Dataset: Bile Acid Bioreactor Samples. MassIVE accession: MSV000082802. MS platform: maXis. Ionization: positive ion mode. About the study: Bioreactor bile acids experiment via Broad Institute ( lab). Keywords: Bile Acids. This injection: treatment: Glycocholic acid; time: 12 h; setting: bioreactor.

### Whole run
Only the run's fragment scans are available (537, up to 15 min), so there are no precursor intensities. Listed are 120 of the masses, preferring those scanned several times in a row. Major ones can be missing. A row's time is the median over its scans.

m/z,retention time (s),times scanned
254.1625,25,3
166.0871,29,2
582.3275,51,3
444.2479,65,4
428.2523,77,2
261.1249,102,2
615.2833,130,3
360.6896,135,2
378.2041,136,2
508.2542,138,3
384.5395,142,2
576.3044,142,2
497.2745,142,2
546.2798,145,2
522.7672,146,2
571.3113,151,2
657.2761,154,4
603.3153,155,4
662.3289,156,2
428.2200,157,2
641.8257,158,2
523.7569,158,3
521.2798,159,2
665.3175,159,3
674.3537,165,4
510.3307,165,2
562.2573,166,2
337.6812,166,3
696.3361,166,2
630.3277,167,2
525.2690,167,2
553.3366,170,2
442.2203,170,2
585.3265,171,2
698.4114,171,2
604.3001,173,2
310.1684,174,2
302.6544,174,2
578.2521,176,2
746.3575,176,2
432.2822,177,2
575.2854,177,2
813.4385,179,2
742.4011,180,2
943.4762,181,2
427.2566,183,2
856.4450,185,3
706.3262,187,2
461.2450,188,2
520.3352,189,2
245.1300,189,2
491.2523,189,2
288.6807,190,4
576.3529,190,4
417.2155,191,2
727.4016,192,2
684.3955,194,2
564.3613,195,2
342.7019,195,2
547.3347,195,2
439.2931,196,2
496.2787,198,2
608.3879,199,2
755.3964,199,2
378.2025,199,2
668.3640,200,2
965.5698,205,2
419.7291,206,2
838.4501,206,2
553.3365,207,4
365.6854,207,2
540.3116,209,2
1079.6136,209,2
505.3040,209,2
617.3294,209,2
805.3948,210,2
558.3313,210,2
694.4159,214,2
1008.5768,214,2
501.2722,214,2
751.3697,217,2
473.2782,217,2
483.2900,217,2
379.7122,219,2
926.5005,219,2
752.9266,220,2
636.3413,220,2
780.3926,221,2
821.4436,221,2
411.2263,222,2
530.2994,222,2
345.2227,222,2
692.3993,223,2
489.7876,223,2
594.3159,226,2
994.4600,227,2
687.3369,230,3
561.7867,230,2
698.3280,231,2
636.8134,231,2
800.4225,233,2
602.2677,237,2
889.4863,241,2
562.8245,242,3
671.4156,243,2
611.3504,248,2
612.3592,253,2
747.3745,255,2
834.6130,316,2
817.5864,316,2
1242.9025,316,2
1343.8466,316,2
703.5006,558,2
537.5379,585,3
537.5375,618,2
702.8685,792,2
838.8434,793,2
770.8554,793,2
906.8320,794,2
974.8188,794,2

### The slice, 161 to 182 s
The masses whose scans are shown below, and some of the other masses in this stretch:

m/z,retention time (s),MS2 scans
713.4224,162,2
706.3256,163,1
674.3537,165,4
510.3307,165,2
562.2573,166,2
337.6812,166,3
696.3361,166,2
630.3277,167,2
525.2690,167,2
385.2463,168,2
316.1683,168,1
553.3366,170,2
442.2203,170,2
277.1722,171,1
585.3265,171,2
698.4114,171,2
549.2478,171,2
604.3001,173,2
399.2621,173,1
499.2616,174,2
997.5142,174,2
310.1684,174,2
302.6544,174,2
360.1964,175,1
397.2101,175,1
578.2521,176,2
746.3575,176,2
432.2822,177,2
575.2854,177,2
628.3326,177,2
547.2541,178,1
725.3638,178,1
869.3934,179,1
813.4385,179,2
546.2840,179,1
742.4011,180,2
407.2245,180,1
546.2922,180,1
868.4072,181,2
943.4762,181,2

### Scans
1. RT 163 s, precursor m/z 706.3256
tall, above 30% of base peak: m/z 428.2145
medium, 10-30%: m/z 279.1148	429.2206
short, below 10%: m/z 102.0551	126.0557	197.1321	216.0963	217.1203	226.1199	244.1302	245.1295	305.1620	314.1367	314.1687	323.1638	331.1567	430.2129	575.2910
Ion C32H48N7O9S+, likely [M+H]+ of C32H47N7O9S; structure open. Likely class: Polypeptides. This scan alone may not settle the call.
Peak formulas, by exact mass: m/z 102.0551 C4H8NO2+; m/z 126.0557 C6H8NO2+; m/z 197.1321 C15H17+
Ranked candidates for C32H47N7O9S [M+H]+: CSCCC(N)C(=O)NC(Cc1ccccc1)C(=O)N1CCCC1C(=O)N1CCCC1C(=O)NC(CCC(N)=O)C(=O)NC(CO)C(=O)O (in silico) 0.19; other 0.81

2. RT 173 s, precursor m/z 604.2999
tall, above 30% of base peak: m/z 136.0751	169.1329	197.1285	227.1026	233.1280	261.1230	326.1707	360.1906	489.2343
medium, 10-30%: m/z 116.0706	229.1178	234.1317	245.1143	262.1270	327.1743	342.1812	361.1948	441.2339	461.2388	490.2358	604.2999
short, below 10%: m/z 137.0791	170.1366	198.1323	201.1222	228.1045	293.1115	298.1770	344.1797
[M+H]+ of C29H41N5O9; probably beta-casochemotide-1, CC(C)C(NC(=O)C1CCCN1C(=O)C(N)Cc1ccc(O)cc1)C(=O)NC(CCC(=O)O)C(=O)N1CCCC1C(=O)O or a near isomer. Likely class: Polypeptides.
Peak formulas, by exact mass: m/z 116.0706 C5H10NO2+; m/z 136.0751 C8H10NO+; m/z 169.1329 C9H17N2O+; m/z 197.1285 C10H17N2O2+; m/z 201.1222 C9H17N2O3+; m/z 227.1026 C10H15N2O4+; m/z 229.1178 C10H17N2O4+; m/z 233.1280 C13H17N2O2+; m/z 245.1143 C10H17N2O5+; m/z 261.1230 C14H17N2O3+; m/z 489.2343 C24H33N4O7+; m/z 604.2999 C29H42N5O9+ (precursor)

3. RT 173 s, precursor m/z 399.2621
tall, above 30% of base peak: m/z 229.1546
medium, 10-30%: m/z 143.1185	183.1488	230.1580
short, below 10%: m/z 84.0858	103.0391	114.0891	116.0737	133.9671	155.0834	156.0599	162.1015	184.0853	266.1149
Ion formula probably C19H35N4O5+.
Peak formulas, by exact mass: m/z 103.0391 C4H7O3+; m/z 143.1185 C7H15N2O+; m/z 155.0834 C7H11N2O2+; m/z 162.1015 C9H12N3+; m/z 183.1488 C10H19N2O+; m/z 184.0853 C11H10N3+; m/z 229.1546 C11H21N2O3+
Ranked candidates for C19H34N4O5 [M+H]+: CCC(C)C(NC(=O)C1CCCN1C(=O)C(NC(=O)C(C)N)C(C)C)C(=O)O 0.22; CCC(C)C(NC(=O)C1CCCN1C(=O)C(NC(=O)CN)C(C)CC)C(=O)O (in silico) 0.03; other 0.75

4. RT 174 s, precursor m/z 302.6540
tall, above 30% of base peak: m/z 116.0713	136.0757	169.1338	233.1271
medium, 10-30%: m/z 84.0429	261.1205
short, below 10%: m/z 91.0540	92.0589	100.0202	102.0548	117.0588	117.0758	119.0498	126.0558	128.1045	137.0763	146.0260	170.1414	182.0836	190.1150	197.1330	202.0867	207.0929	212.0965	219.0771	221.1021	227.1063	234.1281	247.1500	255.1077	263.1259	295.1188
Low-mass fragments fit 102.0548 C4H8NO2+.

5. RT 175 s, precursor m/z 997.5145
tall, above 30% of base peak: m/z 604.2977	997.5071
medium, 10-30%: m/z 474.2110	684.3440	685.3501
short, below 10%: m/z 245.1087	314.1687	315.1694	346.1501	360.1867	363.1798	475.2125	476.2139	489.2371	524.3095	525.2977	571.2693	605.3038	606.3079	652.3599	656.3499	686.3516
Ion formula probably C46H69N12O13+.

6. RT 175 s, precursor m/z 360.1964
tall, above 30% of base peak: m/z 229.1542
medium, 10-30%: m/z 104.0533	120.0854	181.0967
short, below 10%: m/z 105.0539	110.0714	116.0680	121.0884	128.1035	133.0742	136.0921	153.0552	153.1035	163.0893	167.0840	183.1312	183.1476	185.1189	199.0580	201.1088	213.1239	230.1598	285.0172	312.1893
Ion formula probably C21H27FNO3+. This scan alone may not settle the call. Much of the strong signal is not assigned to this ion.

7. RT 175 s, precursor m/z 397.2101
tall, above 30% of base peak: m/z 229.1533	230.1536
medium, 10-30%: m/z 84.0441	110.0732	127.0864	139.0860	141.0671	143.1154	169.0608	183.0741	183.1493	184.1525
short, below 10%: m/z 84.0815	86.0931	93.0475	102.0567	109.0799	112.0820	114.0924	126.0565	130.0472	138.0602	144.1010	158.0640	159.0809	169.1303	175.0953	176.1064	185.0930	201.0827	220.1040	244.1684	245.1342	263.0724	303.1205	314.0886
Ion C18H29N4O6+, likely [M+H]+ of C18H28N4O6; structure open. This scan alone may not settle the call.
Peak formulas, by exact mass: m/z 84.0441 C4H6NO+; m/z 84.0815 C5H10N+; m/z 102.0567 C4H8NO2+; m/z 114.0924 C6H12NO+; m/z 126.0565 C6H8NO2+; m/z 127.0864 C6H11N2O+; m/z 139.0860 C7H11N2O+; m/z 141.0671 C6H9N2O2+; m/z 144.1010 C7H14NO2+; m/z 159.0809 C11H11O+; m/z 169.0608 C7H9N2O3+; m/z 176.1064 C11H14NO+; m/z 183.1493 C10H19N2O+; m/z 185.0930 C8H13N2O3+; m/z 229.1533 C11H21N2O3+; m/z 230.1536 C15H20NO+

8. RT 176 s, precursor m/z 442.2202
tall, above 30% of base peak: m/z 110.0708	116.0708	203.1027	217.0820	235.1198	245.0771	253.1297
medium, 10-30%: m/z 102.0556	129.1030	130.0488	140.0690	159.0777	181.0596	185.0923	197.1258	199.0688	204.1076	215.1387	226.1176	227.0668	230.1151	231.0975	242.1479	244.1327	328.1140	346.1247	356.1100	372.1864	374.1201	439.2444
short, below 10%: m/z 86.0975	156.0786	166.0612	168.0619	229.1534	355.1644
Low-mass fragments fit 116.0708 C5H10NO2+, 102.0556 C4H8NO2+, 86.0975 C5H12N+.

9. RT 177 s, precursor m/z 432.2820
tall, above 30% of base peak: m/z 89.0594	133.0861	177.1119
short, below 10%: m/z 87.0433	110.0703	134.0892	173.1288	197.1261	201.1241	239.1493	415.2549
Likely Nonaethylene glycol, OCCOCCOCCOCCOCCOCCOCCOCCOCCO (C18H38O10, [M+NH4]+). Likely class: Organooxygen compounds.
Peak formulas, by exact mass: m/z 87.0433 C4H7O2+; m/z 89.0594 C4H9O2+; m/z 133.0861 C6H13O3+; m/z 177.1119 C8H17O4+; m/z 239.1493 C10H23O6+; m/z 415.2549 C18H39O10+
Ranked candidates for C18H38O10 [M+NH4]+: Nonaethylene glycol, OCCOCCOCCOCCOCCOCCOCCOCCOCCO 0.84; other 0.16

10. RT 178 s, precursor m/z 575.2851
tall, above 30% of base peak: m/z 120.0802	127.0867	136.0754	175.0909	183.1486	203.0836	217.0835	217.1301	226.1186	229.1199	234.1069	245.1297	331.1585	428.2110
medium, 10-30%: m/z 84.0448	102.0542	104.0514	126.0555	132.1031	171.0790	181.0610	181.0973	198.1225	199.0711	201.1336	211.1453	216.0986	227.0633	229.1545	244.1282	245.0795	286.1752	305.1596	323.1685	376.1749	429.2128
Ion C27H39N6O8+, likely [M+H]+ of C27H38N6O8; structure open.
Peak formulas, by exact mass: m/z 84.0448 C4H6NO+; m/z 102.0542 C4H8NO2+; m/z 104.0514 C7H6N+; m/z 120.0802 C8H10N+; m/z 126.0555 C6H8NO2+; m/z 127.0867 C6H11N2O+; m/z 132.1031 C6H14NO2+; m/z 136.0754 C8H10NO+; m/z 181.0610 C8H9N2O3+; m/z 181.0973 C9H13N2O2+; m/z 183.1486 C10H19N2O+; m/z 201.1336 C8H17N4O2+; m/z 211.1453 C11H19N2O2+; m/z 216.0986 C8H14N3O4+; m/z 217.1301 C8H17N4O3+; m/z 226.1186 C10H16N3O3+; m/z 227.0633 C4H11N4O7+; m/z 229.1545 C11H21N2O3+; m/z 234.1069 C8H16N3O5+
Ranked candidates for C27H38N6O8 [M+H]+: CC(NC(=O)CNC(=O)C1CCCN1C(=O)C1CCCN1C(=O)C(N)Cc1ccccc1)C(=O)NC(CO)C(=O)O (in silico) 0.14; NC(=O)CCC(NC(=O)C1CCCN1C(=O)C1CCCN1C(=O)C(N)Cc1ccccc1)C(=O)NC(CO)C(=O)O 0.07; other 0.79

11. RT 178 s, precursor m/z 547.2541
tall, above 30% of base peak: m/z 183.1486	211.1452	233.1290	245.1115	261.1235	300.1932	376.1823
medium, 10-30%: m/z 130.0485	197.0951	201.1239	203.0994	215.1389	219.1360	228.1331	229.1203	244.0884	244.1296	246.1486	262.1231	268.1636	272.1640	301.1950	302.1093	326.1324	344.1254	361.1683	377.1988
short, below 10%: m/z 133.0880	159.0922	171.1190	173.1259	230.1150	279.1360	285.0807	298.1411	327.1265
Not annotated.

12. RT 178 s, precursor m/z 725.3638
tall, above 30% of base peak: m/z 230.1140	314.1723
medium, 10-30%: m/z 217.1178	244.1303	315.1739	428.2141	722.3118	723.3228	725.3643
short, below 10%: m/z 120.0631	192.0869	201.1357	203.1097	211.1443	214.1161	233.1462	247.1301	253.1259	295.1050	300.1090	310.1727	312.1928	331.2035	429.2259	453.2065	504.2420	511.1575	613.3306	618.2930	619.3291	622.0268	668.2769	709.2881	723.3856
Ion formula probably C33H53N6O12+. This ion alone may not settle the call.
Peak formulas, by exact mass: m/z 201.1357 C8H17N4O2+; m/z 211.1443 C11H19N2O2+; m/z 230.1140 C9H16N3O4+; m/z 244.1303 C10H18N3O4+; m/z 511.1575 C22H27N2O12+; m/z 725.3643 C33H53N6O12+ (precursor)

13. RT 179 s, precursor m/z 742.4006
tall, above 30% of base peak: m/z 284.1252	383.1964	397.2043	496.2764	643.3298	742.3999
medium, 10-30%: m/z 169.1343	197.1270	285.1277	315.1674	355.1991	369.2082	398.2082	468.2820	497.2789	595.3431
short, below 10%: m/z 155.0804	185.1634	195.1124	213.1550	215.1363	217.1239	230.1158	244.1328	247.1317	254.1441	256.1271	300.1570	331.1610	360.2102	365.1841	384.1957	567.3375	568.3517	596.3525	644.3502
Tentatively CCC(C)C(NC(=O)C(CCC(=O)O)NC(=O)CNC(=O)C1CCCN1C(=O)C(N)C(C)C)C(=O)NC(C(=O)NC(CCC(=O)O)C(=O)O)C(C)C or a related isomer (C33H55N7O12, [M+H]+).
Peak formulas, by exact mass: m/z 169.1343 C9H17N2O+; m/z 195.1124 C10H15N2O2+; m/z 217.1239 C14H17O2+; m/z 254.1441 C7H20N5O5+; m/z 643.3298 C28H47N6O11+; m/z 644.3502 C29H50N5O11+; m/z 742.3999 C33H56N7O12+ (precursor)

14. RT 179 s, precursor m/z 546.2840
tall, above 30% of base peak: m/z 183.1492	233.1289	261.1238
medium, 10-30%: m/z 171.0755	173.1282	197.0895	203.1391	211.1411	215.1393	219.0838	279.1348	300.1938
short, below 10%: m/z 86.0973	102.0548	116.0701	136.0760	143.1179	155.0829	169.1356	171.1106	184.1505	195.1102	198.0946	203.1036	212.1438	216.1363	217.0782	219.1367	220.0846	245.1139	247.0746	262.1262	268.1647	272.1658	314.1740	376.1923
Low-mass fragments fit 102.0548 C4H8NO2+, 86.0973 C5H12N+.

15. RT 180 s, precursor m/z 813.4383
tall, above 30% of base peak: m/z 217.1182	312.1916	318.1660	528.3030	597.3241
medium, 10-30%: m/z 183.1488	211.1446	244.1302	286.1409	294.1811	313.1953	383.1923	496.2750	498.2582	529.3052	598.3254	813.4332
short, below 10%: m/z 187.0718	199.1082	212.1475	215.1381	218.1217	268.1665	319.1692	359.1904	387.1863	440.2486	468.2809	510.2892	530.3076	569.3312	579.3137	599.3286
Ion C36H61N8O13+, likely [M+H]+ of C36H60N8O13; structure open.
Peak formulas, by exact mass: m/z 183.1488 C10H19N2O+; m/z 199.1082 C9H15N2O3+; m/z 211.1446 C11H19N2O2+; m/z 294.1811 C15H24N3O3+; m/z 813.4332 C36H61N8O13+ (precursor)

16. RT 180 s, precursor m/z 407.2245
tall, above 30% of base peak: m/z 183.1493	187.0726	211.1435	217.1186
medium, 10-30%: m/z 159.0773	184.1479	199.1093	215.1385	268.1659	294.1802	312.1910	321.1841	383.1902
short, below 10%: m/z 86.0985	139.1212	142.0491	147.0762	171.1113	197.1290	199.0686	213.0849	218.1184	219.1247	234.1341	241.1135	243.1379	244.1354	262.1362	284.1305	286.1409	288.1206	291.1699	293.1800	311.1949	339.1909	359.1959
Ion formula probably C18H32N4NaO5+. This ion alone may not settle the call.
Peak formulas, by exact mass: m/z 147.0762 C5H11N2O3+; m/z 183.1493 C10H19N2O+; m/z 199.0686 C6H12N2NaO4+; m/z 218.1184 C13H16NO2+; m/z 234.1341 C10H20NO5+; m/z 241.1135 C9H18N2NaO4+; m/z 244.1354 C15H18NO2+; m/z 262.1362 C8H21N3NaO5+; m/z 288.1206 C14H19NNaO4+; m/z 293.1800 C11H25N4O5+; m/z 321.1841 C17H25N2O4+

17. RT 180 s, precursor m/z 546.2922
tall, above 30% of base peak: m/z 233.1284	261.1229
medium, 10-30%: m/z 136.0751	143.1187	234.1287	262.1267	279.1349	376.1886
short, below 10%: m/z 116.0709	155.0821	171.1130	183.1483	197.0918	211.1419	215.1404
Tentatively CC(N)C(=O)NC(C(=O)N1CCCC1C(=O)NC(Cc1ccc(O)cc1)C(=O)N1CCCC1C(=O)O)C(C)C or a related isomer (C27H39N5O7, [M+H]+). Likely class: Polypeptides.
Peak formulas, by exact mass: m/z 116.0709 C5H10NO2+; m/z 136.0751 C8H10NO+; m/z 143.1187 C7H15N2O+; m/z 155.0821 C7H11N2O2+; m/z 171.1130 C8H15N2O2+; m/z 183.1483 C10H19N2O+; m/z 197.0918 C9H13N2O3+; m/z 215.1404 C10H19N2O3+; m/z 233.1284 C13H17N2O2+; m/z 234.1287 C17H16N+; m/z 261.1229 C14H17N2O3+

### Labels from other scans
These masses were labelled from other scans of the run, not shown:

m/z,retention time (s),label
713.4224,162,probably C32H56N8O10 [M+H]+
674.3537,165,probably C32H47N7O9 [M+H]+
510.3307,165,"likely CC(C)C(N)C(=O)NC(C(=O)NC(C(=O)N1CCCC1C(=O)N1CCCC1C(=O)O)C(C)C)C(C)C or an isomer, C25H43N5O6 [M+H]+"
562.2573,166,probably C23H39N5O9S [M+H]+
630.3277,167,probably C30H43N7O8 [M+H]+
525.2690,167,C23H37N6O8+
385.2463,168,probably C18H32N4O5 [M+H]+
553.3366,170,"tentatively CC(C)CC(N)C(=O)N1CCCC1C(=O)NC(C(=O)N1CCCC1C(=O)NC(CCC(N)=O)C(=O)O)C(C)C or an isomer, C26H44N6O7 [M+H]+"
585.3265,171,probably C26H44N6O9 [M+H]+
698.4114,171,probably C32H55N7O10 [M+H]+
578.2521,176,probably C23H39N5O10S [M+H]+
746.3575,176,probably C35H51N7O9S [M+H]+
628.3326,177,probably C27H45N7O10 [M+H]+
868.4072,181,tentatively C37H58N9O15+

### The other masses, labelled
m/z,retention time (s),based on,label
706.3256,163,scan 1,probably C32H47N7O9S [M+H]+
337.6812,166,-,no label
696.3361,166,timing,probably [M+Na]+ of the molecule that gives 674.3537 (C32H47N7O9)
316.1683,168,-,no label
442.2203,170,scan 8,no label
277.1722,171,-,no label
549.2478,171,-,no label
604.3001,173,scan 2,"likely beta-casochemotide-1 or an isomer, C29H41N5O9 [M+H]+"
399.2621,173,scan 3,tentatively C19H35N4O5+
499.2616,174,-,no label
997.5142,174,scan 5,tentatively C46H69N12O13+
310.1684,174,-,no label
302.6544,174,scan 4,no label
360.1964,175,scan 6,tentatively C21H27FNO3+ (the spectrum may be mixed)
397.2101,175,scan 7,probably C18H28N4O6 [M+H]+
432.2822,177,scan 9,"likely Nonaethylene glycol, C18H38O10 [M+NH4]+, usually a lab contaminant"
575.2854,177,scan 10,probably C27H38N6O8 [M+H]+
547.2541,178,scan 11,no label
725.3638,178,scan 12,tentatively C33H53N6O12+
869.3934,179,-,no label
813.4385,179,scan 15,probably C36H60N8O13 [M+H]+
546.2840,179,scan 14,no label
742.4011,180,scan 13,"tentatively CCC(C)C(NC(=O)C(CCC(=O)O)NC(=O)CNC(=O)C1CCCN1C(=O)C(N)C(C)C)C(=O)NC(C(=O)NC(CCC(=O)O)C(=O)O)C(C)C or an isomer, C33H55N7O12 [M+H]+"
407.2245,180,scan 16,tentatively C18H32N4NaO5+
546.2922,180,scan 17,"tentatively CC(N)C(=O)NC(C(=O)N1CCCC1C(=O)NC(Cc1ccc(O)cc1)C(=O)N1CCCC1C(=O)O)C(C)C or an isomer, C27H39N5O7 [M+H]+"
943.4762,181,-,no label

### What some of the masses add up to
- At 165 s, 2 masses probably come from one molecule, C32H47N7O9: 674.3537 [M+H]+ and 696.3361 [M+Na]+.